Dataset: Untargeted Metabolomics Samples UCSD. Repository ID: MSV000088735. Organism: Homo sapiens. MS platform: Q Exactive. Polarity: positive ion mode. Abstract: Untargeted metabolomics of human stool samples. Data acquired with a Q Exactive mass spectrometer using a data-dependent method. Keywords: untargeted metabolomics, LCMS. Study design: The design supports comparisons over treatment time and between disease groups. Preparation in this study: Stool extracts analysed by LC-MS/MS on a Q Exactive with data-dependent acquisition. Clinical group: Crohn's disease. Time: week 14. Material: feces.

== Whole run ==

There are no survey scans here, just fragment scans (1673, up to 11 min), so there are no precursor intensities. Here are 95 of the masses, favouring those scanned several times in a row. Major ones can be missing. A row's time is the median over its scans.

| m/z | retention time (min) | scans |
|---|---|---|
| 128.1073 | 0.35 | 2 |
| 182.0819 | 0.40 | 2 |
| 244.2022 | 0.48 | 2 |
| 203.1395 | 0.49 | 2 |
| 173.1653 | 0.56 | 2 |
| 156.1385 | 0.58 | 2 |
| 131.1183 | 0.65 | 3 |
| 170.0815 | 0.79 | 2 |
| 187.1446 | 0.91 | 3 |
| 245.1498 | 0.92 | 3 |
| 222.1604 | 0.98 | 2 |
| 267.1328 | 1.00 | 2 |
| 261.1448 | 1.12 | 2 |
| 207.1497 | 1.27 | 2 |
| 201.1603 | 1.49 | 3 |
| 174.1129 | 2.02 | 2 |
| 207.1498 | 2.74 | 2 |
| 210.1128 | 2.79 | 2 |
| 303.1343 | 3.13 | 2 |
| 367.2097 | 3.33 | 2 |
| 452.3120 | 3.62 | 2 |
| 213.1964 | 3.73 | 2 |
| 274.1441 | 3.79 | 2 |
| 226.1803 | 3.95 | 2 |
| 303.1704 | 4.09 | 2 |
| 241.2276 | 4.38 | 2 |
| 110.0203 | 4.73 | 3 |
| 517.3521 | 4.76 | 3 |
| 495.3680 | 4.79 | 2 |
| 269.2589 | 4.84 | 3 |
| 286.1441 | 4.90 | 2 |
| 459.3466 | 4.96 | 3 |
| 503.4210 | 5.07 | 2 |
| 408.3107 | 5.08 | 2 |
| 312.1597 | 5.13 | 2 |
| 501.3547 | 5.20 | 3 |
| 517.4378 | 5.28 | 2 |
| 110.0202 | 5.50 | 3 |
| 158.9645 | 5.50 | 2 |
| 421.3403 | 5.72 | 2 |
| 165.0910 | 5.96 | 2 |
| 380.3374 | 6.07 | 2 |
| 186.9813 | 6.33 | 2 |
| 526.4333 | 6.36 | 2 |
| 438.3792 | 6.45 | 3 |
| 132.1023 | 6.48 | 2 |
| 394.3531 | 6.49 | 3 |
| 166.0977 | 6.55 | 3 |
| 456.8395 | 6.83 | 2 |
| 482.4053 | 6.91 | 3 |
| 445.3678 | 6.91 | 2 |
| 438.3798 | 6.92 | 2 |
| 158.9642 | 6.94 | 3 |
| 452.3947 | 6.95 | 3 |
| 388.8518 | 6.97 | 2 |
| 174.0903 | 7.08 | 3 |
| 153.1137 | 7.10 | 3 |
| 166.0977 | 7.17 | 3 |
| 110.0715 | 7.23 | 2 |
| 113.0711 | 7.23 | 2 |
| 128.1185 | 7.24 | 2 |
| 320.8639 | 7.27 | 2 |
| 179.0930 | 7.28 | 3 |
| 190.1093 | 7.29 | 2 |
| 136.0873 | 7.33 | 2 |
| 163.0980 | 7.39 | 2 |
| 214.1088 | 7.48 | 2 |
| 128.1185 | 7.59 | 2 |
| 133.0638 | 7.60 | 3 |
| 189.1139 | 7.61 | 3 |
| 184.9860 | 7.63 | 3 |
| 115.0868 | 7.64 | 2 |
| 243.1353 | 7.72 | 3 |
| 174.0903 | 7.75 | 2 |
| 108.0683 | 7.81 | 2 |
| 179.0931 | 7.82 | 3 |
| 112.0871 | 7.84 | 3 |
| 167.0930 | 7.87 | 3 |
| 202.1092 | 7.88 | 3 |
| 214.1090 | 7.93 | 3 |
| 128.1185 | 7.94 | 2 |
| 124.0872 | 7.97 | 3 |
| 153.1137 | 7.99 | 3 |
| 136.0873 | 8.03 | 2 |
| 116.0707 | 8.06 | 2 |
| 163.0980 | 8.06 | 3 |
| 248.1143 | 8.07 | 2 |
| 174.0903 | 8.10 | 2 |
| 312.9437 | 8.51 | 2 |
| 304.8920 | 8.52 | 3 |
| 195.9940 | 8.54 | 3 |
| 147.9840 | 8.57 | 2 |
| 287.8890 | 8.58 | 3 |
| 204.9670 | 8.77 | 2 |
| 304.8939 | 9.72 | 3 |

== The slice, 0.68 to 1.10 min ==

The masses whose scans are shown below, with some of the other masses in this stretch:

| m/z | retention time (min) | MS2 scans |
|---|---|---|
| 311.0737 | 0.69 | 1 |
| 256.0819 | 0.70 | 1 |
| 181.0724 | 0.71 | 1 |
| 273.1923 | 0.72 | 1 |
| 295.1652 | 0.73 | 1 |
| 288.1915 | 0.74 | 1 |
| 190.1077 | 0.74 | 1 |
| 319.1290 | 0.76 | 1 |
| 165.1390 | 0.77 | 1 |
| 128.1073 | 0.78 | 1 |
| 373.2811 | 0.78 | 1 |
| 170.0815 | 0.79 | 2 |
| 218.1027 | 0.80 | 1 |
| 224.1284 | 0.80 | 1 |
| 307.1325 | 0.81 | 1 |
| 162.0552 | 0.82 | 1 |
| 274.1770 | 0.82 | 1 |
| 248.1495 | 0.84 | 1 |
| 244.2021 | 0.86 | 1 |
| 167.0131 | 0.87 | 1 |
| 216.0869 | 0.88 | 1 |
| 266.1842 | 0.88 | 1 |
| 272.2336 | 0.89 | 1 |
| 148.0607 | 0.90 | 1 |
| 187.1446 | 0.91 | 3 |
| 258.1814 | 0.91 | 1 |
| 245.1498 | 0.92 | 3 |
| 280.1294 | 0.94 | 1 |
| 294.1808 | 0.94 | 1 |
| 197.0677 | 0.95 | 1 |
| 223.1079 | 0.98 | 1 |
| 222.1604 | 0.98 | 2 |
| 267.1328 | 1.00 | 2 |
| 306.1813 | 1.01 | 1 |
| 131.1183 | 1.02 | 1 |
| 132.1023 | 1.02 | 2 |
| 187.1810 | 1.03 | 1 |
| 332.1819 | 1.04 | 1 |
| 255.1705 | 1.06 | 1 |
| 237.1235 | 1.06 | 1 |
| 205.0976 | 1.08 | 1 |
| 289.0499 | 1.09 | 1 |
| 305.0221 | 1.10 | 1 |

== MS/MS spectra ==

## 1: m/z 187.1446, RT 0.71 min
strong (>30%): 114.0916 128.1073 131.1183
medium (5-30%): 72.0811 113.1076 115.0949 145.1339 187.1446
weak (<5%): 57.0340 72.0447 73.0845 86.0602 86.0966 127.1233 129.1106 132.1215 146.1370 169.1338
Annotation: The ion is C9H19N2O2+. Class: Carboxylic acids and derivatives. May be an in-source fragment.
Peaks: m/z 187.1446 precursor | m/z 145.1339 C7H17N2O+ (loss of C2H2O) | m/z 131.1183 C6H15N2O+ (loss of C3H4O) | m/z 128.1073 C7H14NO+ (loss of C2H5NO) | m/z 114.0916 C6H12NO+ (loss of C3H7NO) | m/z 113.1076 C6H13N2+ (loss of C3H6O2) | m/z 72.0811 C4H10N+

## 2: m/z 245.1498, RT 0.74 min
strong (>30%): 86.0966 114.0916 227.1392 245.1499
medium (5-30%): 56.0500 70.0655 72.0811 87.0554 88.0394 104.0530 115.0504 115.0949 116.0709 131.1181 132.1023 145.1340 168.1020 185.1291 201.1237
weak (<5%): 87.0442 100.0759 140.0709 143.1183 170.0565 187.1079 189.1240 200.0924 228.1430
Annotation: Likely formula C11H20N2O4 ([M+H]+, ion C11H21N2O4+).
Peaks: m/z 245.1499 precursor | m/z 227.1392 C11H19N2O3+ (loss of H2O) | m/z 201.1237 C9H17N2O3+ (loss of C2H4O) | m/z 189.1240 C8H17N2O3+ (loss of C3H4O) | m/z 185.1291 C9H17N2O2+ (loss of C2H4O2) | m/z 168.1020 C9H14NO2+ (loss of C2H7NO2) | m/z 145.1340 C7H17N2O+ | m/z 140.0709 C7H10NO2+ | m/z 132.1023 C6H14NO2+ | m/z 131.1181 C6H15N2O+ | m/z 116.0709 C5H10NO2+ | m/z 115.0504 C4H7N2O2+ | m/z 114.0916 C6H12NO+ | m/z 88.0394 C3H6NO2+ | m/z 87.0554 C3H7N2O+ | m/z 86.0966 C5H12N+ | m/z 72.0811 C4H10N+ | m/z 70.0655 C4H8N+ | m/z 56.0500 C3H6N+

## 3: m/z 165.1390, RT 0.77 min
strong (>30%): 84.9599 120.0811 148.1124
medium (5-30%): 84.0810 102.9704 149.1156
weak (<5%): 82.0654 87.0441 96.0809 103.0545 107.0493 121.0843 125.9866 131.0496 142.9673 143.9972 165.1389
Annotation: The ion is C10H17N2+.
Peaks: m/z 165.1389 precursor | m/z 148.1124 C10H14N+ (loss of NH3) | m/z 120.0811 C8H10N+ (loss of C2H7N) | m/z 84.0810 C5H10N+ (loss of C5H7N)
Ranked candidates for C10H16N2 [M+H]+: 2-(1-methylpyrrol-2-yl)piperidine, Cn1cccc1C1CCCCN1, p=0.14 | other, p=0.86

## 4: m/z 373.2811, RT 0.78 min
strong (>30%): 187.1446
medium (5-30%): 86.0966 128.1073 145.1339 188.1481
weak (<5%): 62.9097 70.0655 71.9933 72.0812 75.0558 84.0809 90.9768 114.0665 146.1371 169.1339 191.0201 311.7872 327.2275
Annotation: The ion is C18H37N4O4+. Class: Carboxylic acids and derivatives.
Peaks: m/z 187.1446 C9H19N2O2+ | m/z 145.1339 C7H17N2O+ | m/z 128.1073 C7H14NO+ | m/z 86.0966 C5H12N+

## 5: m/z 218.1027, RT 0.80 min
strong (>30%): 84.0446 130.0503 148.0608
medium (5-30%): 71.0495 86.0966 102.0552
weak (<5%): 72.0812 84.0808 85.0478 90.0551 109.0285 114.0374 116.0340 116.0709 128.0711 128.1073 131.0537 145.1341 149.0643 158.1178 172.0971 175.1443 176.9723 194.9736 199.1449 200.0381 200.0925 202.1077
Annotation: Likely formula C9H15NO5 ([M+H]+, ion C9H16NO5+). Class: Carboxylic acids and derivatives.
Peaks: m/z 148.0608 C5H10NO4+ (loss of C4H6O) | m/z 130.0503 C5H8NO3+ (loss of C4H8O2) | m/z 102.0552 C4H8NO2+ | m/z 86.0966 C5H12N+ | m/z 84.0446 C4H6NO+ | m/z 71.0495 C4H7O+
Ranked candidates for C9H15NO5 [M+H]+: 2-(butanoylamino)pentanedioic acid, CCCC(=O)NC(CCC(=O)O)C(=O)O, p=0.43 | other, p=0.57

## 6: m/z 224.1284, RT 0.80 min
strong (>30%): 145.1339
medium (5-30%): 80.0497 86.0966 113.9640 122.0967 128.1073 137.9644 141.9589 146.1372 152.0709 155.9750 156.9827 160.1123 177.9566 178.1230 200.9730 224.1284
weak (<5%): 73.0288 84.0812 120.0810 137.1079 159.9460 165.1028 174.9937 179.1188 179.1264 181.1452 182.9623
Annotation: Best ion formula, uncertain: C12H18NO3+. Much of the strong signal is not assigned to this ion.

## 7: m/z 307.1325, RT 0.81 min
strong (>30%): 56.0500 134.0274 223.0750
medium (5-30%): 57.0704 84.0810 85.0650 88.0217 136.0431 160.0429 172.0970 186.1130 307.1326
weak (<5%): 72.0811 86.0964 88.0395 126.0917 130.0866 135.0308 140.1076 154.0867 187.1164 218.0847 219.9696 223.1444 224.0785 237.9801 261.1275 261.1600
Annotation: Level 3: C12H22N2O5S | [M+H]+ | C(C)CCC(=O)NC(CCSCC(N)C(=O)O)C(=O)O or isomer.
Peaks: m/z 307.1326 precursor | m/z 223.0750 C7H15N2O4S+ (loss of C5H8O) | m/z 186.1130 C9H16NO3+ | m/z 172.0970 C8H14NO3+ | m/z 160.0429 C6H10NO2S+ | m/z 154.0867 C8H12NO2+ | m/z 136.0431 C4H10NO2S+ | m/z 134.0274 C4H8NO2S+ | m/z 130.0866 C6H12NO2+ | m/z 88.0395 C3H6NO2+ | m/z 88.0217 C3H6NS+ | m/z 86.0964 C5H12N+ | m/z 85.0650 C5H9O+ | m/z 84.0810 C5H10N+ | m/z 72.0811 C4H10N+ | m/z 57.0704 C4H9+ | m/z 56.0500 C3H6N+

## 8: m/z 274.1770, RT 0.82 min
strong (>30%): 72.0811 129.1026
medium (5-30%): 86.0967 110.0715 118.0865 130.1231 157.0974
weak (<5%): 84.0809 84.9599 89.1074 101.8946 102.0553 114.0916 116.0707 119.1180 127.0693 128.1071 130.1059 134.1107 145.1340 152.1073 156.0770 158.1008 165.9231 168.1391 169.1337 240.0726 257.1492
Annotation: Likely formula C12H23N3O4 ([M+H]+, ion C12H24N3O4+).
Peaks: m/z 157.0974 C7H13N2O2+ | m/z 130.1231 C7H16NO+ | m/z 129.1026 C6H13N2O+ | m/z 118.0865 C5H12NO2+ | m/z 110.0715 C5H8N3+ | m/z 89.1074 C4H13N2+ | m/z 86.0967 C5H12N+ | m/z 84.0809 C5H10N+ | m/z 72.0811 C4H10N+
Ranked candidates for C12H23N3O4 [M+H]+: Gly-Val-Val, CC(C)C(NC(=O)C(NC(=O)CN)C(C)C)C(=O)O, p=0.45 | Val-Gly-Val, CC(C)C(N)C(=O)NCC(=O)NC(C(=O)O)C(C)C, p=0.05 | other, p=0.50

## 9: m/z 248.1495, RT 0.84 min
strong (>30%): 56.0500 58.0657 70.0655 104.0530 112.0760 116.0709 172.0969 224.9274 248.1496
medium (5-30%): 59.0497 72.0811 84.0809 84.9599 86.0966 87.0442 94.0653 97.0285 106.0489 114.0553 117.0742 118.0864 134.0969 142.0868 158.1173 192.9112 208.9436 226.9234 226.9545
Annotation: Likely formula C11H21NO5 ([M+H]+, ion C11H22NO5+).
Peaks: m/z 248.1496 precursor | m/z 172.0969 C8H14NO3+ (loss of C3H8O2) | m/z 158.1173 C8H16NO2+ (loss of C3H6O3) | m/z 142.0868 C7H12NO2+ | m/z 134.0969 C9H12N+ | m/z 118.0864 C5H12NO2+ | m/z 116.0709 C5H10NO2+ | m/z 114.0553 C5H8NO2+ | m/z 112.0760 C6H10NO+ | m/z 97.0285 C5H5O2+ | m/z 94.0653 C6H8N+ | m/z 87.0442 C4H7O2+ | m/z 86.0966 C5H12N+ | m/z 84.0809 C5H10N+ | m/z 72.0811 C4H10N+ | m/z 70.0655 C4H8N+ | m/z 59.0497 C3H7O+ | m/z 58.0657 C3H8N+ | m/z 56.0500 C3H6N+
Ranked candidates for C11H21NO5 [M+H]+: COC1C2OC(C)(C)OC2OC1C(C)N(C)O, p=0.22 | other, p=0.78

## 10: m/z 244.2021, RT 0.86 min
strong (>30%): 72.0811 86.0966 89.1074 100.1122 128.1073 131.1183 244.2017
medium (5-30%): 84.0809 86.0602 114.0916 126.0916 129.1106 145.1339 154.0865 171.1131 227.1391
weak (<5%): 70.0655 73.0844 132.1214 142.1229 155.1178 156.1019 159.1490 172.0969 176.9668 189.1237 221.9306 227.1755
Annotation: Likely formula C12H25N3O2 ([M+H]+, ion C12H26N3O2+). Class: Carboxylic acids and derivatives.
Peaks: m/z 244.2017 precursor | m/z 171.1131 C8H15N2O2+ (loss of C4H11N) | m/z 145.1339 C7H17N2O+ (loss of C5H9NO) | m/z 131.1183 C6H15N2O+ | m/z 128.1073 C7H14NO+ | m/z 126.0916 C7H12NO+ | m/z 114.0916 C6H12NO+ | m/z 100.1122 C6H14N+ | m/z 89.1074 C4H13N2+ | m/z 86.0966 C5H12N+ | m/z 86.0602 C4H8NO+ | m/z 84.0809 C5H10N+ | m/z 72.0811 C4H10N+
Ranked candidates for C12H25N3O2 [M+H]+: CC(=O)NC(CC(C)C)C(=O)NCCCCN (in silico), p=0.09 | CCC(C)C(NC(C)=O)C(=O)NCCCCN (in silico), p=0.05 | other, p=0.86

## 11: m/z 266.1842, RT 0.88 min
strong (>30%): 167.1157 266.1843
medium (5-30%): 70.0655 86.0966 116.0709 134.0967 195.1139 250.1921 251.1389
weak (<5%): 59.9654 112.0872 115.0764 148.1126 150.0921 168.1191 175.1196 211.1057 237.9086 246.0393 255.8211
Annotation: Comes out with scan 10, and the two masses fit one molecule, C12H25N3O2, as [M+H]+ there and [M+Na]+ here. The ion is then C12H25N3NaO2+.
Peaks: m/z 266.1843 precursor | m/z 167.1157 C7H16N2NaO+ (loss of C5H9NO) | m/z 150.0921 C9H12NO+ | m/z 134.0967 C9H12N+ | m/z 116.0709 C5H10NO2+ | m/z 112.0872 C5H10N3+ | m/z 86.0966 C5H12N+ | m/z 70.0655 C4H8N+

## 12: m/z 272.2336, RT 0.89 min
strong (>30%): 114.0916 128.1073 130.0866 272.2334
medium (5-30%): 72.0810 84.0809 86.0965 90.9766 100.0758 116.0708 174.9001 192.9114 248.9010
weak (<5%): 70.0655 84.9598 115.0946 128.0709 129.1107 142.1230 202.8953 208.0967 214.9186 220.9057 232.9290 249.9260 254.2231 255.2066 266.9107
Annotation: Best ion formula, uncertain: C14H30N3O2+.
Peaks: m/z 272.2334 precursor | m/z 255.2066 C14H27N2O2+ (loss of NH3) | m/z 254.2231 C14H28N3O+ (loss of H2O) | m/z 142.1230 C8H16NO+ | m/z 130.0866 C6H12NO2+ | m/z 128.1073 C7H14NO+ | m/z 116.0708 C5H10NO2+ | m/z 114.0916 C6H12NO+ | m/z 100.0758 C5H10NO+ | m/z 86.0965 C5H12N+ | m/z 84.0809 C5H10N+ | m/z 72.0810 C4H10N+ | m/z 70.0655 C4H8N+

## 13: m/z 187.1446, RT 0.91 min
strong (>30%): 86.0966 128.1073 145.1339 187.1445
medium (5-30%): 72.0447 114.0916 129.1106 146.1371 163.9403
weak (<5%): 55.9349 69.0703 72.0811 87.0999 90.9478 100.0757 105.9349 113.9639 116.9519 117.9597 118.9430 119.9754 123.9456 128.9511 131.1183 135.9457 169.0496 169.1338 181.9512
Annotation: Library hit: N-(5-acetamidopentyl)acetamide; C9H18N2O2; [M+H]+; CC(=O)NCCCCCNC(C)=O. Regioisomers cannot be ruled out by MS2. Class: Carboxylic acids and derivatives.
Peaks: m/z 187.1445 precursor | m/z 169.1338 C9H17N2O+ (loss of H2O) | m/z 145.1339 C7H17N2O+ (loss of C2H2O) | m/z 131.1183 C6H15N2O+ (loss of C3H4O) | m/z 128.1073 C7H14NO+ (piece *CCCCCNC(C)=O) | m/z 114.0916 C6H12NO+ (piece *CCCCNC(C)=O) | m/z 86.0966 C5H12N+ | m/z 72.0447 C3H6NO+ | m/z 69.0703 C5H9+

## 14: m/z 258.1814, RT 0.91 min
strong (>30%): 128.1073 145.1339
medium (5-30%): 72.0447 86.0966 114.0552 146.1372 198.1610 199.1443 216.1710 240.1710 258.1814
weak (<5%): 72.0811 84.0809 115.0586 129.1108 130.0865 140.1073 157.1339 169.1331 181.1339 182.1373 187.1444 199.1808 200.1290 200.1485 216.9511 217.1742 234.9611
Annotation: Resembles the [M+H]+ spectrum of a known compound (CCC(=O)NCCCCCNC(C)=O, m/z 201.1598); the precursor differs by +C2H3NO. Ion C12H24N3O3+, neutral C12H23N3O3. The formula is firmer than the structure.
Peaks: m/z 258.1814 precursor | m/z 240.1710 C12H22N3O2+ (loss of H2O) | m/z 216.1710 C10H22N3O2+ (loss of C2H2O) | m/z 200.1290 C10H18NO3+ (loss of C2H6N2) | m/z 199.1443 C10H19N2O2+ (loss of C2H5NO) | m/z 187.1444 C9H19N2O2+ (loss of C3H5NO) | m/z 145.1339 C7H17N2O+ | m/z 128.1073 C7H14NO+ | m/z 114.0552 C5H8NO2+ | m/z 86.0966 C5H12N+ | m/z 84.0809 C5H10N+ | m/z 72.0811 C4H10N+ | m/z 72.0447 C3H6NO+

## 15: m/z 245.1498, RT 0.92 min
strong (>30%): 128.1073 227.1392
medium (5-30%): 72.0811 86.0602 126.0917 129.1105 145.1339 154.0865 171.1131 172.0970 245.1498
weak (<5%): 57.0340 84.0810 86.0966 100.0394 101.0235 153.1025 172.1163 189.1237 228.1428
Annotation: The ion is C11H21N2O4+. Class: Carboxylic acids and derivatives.
Peaks: m/z 245.1498 precursor | m/z 227.1392 C11H19N2O3+ (loss of H2O) | m/z 172.0970 C8H14NO3+ (loss of C3H7NO) | m/z 171.1131 C8H15N2O2+ (loss of C3H6O2) | m/z 154.0865 C8H12NO2+ (loss of C3H9NO2) | m/z 145.1339 C7H17N2O+ | m/z 128.1073 C7H14NO+ | m/z 126.0917 C7H12NO+ | m/z 86.0602 C4H8NO+ | m/z 72.0811 C4H10N+

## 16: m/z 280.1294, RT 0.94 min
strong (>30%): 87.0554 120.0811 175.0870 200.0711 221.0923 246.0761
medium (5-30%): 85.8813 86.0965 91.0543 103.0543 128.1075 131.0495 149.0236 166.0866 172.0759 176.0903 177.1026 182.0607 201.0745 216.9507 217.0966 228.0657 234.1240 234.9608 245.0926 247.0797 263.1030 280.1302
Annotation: [M+H]+ of asparaginyl-phenylalanine (C13H17N3O4); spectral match. NC(=O)CC(N)C(=O)NC(Cc1ccccc1)C(=O)O. (Carboxylic acids and derivatives).
Peaks: m/z 280.1302 precursor | m/z 263.1030 C13H15N2O4+ (loss of NH3) | m/z 245.0926 C13H13N2O3+ (loss of H2O + NH3) | m/z 234.1240 C12H16N3O2+ (loss of CH2O2) | m/z 221.0923 C11H13N2O3+ (piece *C(N)C(=O)NC(Cc1ccccc1)C(=O)O) | m/z 200.0711 C12H10NO2+ | m/z 182.0607 C12H8NO+ | m/z 177.1026 C10H13N2O+ | m/z 175.0870 C10H11N2O+ | m/z 172.0759 C11H10NO+ | m/z 166.0866 C9H12NO2+ (piece *NC(Cc1ccccc1)C(=O)O) | m/z 149.0236 C8H5O3+ | m/z 131.0495 C9H7O+ | m/z 120.0811 C8H10N+ phenylalanine immonium | m/z 103.0543 C8H7+ | m/z 91.0543 C7H7+ benzyl/tropylium | m/z 87.0554 C3H7N2O+ | m/z 86.0965 C5H12N+

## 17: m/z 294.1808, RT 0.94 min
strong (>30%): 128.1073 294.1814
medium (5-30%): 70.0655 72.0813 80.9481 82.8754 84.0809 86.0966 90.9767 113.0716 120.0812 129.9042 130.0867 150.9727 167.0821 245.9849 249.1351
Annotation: Best ion formula, uncertain: C15H24N3O3+. The call may need more than this one scan.
Peaks: m/z 294.1814 precursor | m/z 167.0821 C8H11N2O2+ | m/z 130.0867 C6H12NO2+ | m/z 128.1073 C7H14NO+ | m/z 120.0812 C8H10N+ | m/z 113.0716 C5H9N2O+ | m/z 86.0966 C5H12N+ | m/z 84.0809 C5H10N+ | m/z 72.0813 C4H10N+ | m/z 70.0655 C4H8N+

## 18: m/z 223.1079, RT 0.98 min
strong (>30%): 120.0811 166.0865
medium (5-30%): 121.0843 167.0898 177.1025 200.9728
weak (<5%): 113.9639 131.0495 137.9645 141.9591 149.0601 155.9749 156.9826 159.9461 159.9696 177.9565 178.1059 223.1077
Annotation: Level 2: Glycyl-L-phenylalanine | C11H14N2O3 | [M+H]+ | O=C(CN)NC(Cc1ccccc1)C(=O)O. Compound class: Organic acids and derivatives > Carboxylic acids and derivatives.
Peaks: m/z 223.1077 precursor | m/z 177.1025 C10H13N2O+ (loss of CH2O2) | m/z 166.0865 C9H12NO2+ (piece *NC(Cc1ccccc1)C(=O)O) | m/z 149.0601 C9H9O2+ (piece *C(Cc1ccccc1)C(=O)O) | m/z 131.0495 C9H7O+ (loss of C2H8N2O2) | m/z 120.0811 C8H10N+ phenylalanine immonium

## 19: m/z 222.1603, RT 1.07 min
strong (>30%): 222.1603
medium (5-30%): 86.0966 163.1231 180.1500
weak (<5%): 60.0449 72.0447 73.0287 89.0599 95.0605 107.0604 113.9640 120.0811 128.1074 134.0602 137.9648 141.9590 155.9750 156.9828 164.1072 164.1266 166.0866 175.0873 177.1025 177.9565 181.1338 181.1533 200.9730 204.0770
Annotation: Likely formula C12H19N3O ([M+H]+, ion C12H20N3O+).
Peaks: m/z 222.1603 precursor | m/z 181.1338 C10H17N2O+ (loss of C2H3N) | m/z 180.1500 C10H18N3+ (loss of C2H2O) | m/z 177.1025 C10H13N2O+ (loss of C2H7N) | m/z 164.1072 C10H14NO+ (loss of C2H6N2) | m/z 163.1231 C10H15N2+ (loss of C2H5NO) | m/z 134.0602 C8H8NO+ (loss of C4H12N2) | m/z 128.1074 C7H14NO+ (loss of C5H6N2) | m/z 120.0811 C8H10N+ | m/z 107.0604 C6H7N2+ | m/z 95.0605 C5H7N2+ | m/z 86.0966 C5H12N+ | m/z 72.0447 C3H6NO+ | m/z 60.0449 C2H6NO+
Ranked candidates for C12H19N3O [M+H]+: CC(=O)NCCCCCNc1ccccn1 (in silico), p=0.15 | other, p=0.85

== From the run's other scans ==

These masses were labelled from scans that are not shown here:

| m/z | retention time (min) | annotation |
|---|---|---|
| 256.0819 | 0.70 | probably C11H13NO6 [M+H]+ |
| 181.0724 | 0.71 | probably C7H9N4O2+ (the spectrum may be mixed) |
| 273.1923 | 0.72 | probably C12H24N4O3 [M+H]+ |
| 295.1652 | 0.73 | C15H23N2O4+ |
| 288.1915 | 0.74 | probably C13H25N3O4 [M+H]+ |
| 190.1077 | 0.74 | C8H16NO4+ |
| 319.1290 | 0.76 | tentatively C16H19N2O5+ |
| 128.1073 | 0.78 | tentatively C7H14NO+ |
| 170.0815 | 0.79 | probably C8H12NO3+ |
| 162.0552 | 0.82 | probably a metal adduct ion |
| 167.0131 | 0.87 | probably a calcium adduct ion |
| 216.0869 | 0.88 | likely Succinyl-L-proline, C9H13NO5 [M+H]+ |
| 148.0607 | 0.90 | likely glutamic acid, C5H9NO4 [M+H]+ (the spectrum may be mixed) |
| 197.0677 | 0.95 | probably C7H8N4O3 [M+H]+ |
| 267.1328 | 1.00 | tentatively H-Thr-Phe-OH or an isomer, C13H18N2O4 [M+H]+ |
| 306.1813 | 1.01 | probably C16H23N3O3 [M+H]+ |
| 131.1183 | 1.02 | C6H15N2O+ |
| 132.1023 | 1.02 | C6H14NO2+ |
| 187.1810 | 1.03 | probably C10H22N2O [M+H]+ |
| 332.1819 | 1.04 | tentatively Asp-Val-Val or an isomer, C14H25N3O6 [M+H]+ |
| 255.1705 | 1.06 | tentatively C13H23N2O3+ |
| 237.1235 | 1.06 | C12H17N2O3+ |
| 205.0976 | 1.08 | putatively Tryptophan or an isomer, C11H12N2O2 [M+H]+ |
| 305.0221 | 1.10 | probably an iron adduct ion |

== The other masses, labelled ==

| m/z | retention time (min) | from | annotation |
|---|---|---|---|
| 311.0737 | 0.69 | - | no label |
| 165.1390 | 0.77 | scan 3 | C10H17N2+ |
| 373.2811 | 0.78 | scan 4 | C18H37N4O4+ |
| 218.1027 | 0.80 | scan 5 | probably C9H15NO5 [M+H]+ |
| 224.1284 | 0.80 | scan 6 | tentatively C12H18NO3+ (the spectrum may be mixed) |
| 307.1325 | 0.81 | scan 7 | tentatively CCCCC(=O)NC(CCSCC(N)C(=O)O)C(=O)O or an isomer, C12H22N2O5S [M+H]+ |
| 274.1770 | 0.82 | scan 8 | probably C12H23N3O4 [M+H]+ |
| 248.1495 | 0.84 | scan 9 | probably C11H21NO5 [M+H]+ |
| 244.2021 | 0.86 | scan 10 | probably C12H25N3O2 [M+H]+ |
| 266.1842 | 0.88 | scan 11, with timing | probably [M+Na]+ of the molecule that gives 244.2021 (C12H25N3O2) |
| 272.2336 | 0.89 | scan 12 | tentatively C14H30N3O2+ |
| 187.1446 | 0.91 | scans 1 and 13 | putatively N-(5-acetamidopentyl)acetamide, C9H18N2O2 [M+H]+ |
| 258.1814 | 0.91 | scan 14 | probably C12H23N3O3 [M+H]+ |
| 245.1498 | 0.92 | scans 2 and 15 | probably C11H20N2O4 [M+H]+ |
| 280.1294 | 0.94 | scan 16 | putatively asparaginyl-phenylalanine, C13H17N3O4 [M+H]+ |
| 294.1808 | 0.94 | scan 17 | tentatively C15H24N3O3+ |
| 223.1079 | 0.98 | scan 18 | putatively Glycyl-L-phenylalanine, C11H14N2O3 [M+H]+ |
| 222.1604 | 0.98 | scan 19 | probably C12H19N3O [M+H]+ |
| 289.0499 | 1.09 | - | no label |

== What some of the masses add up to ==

- At 0.86 min, 2 masses probably come from one molecule, C12H25N3O2: 244.2021 [M+H]+ and 266.1842 [M+Na]+.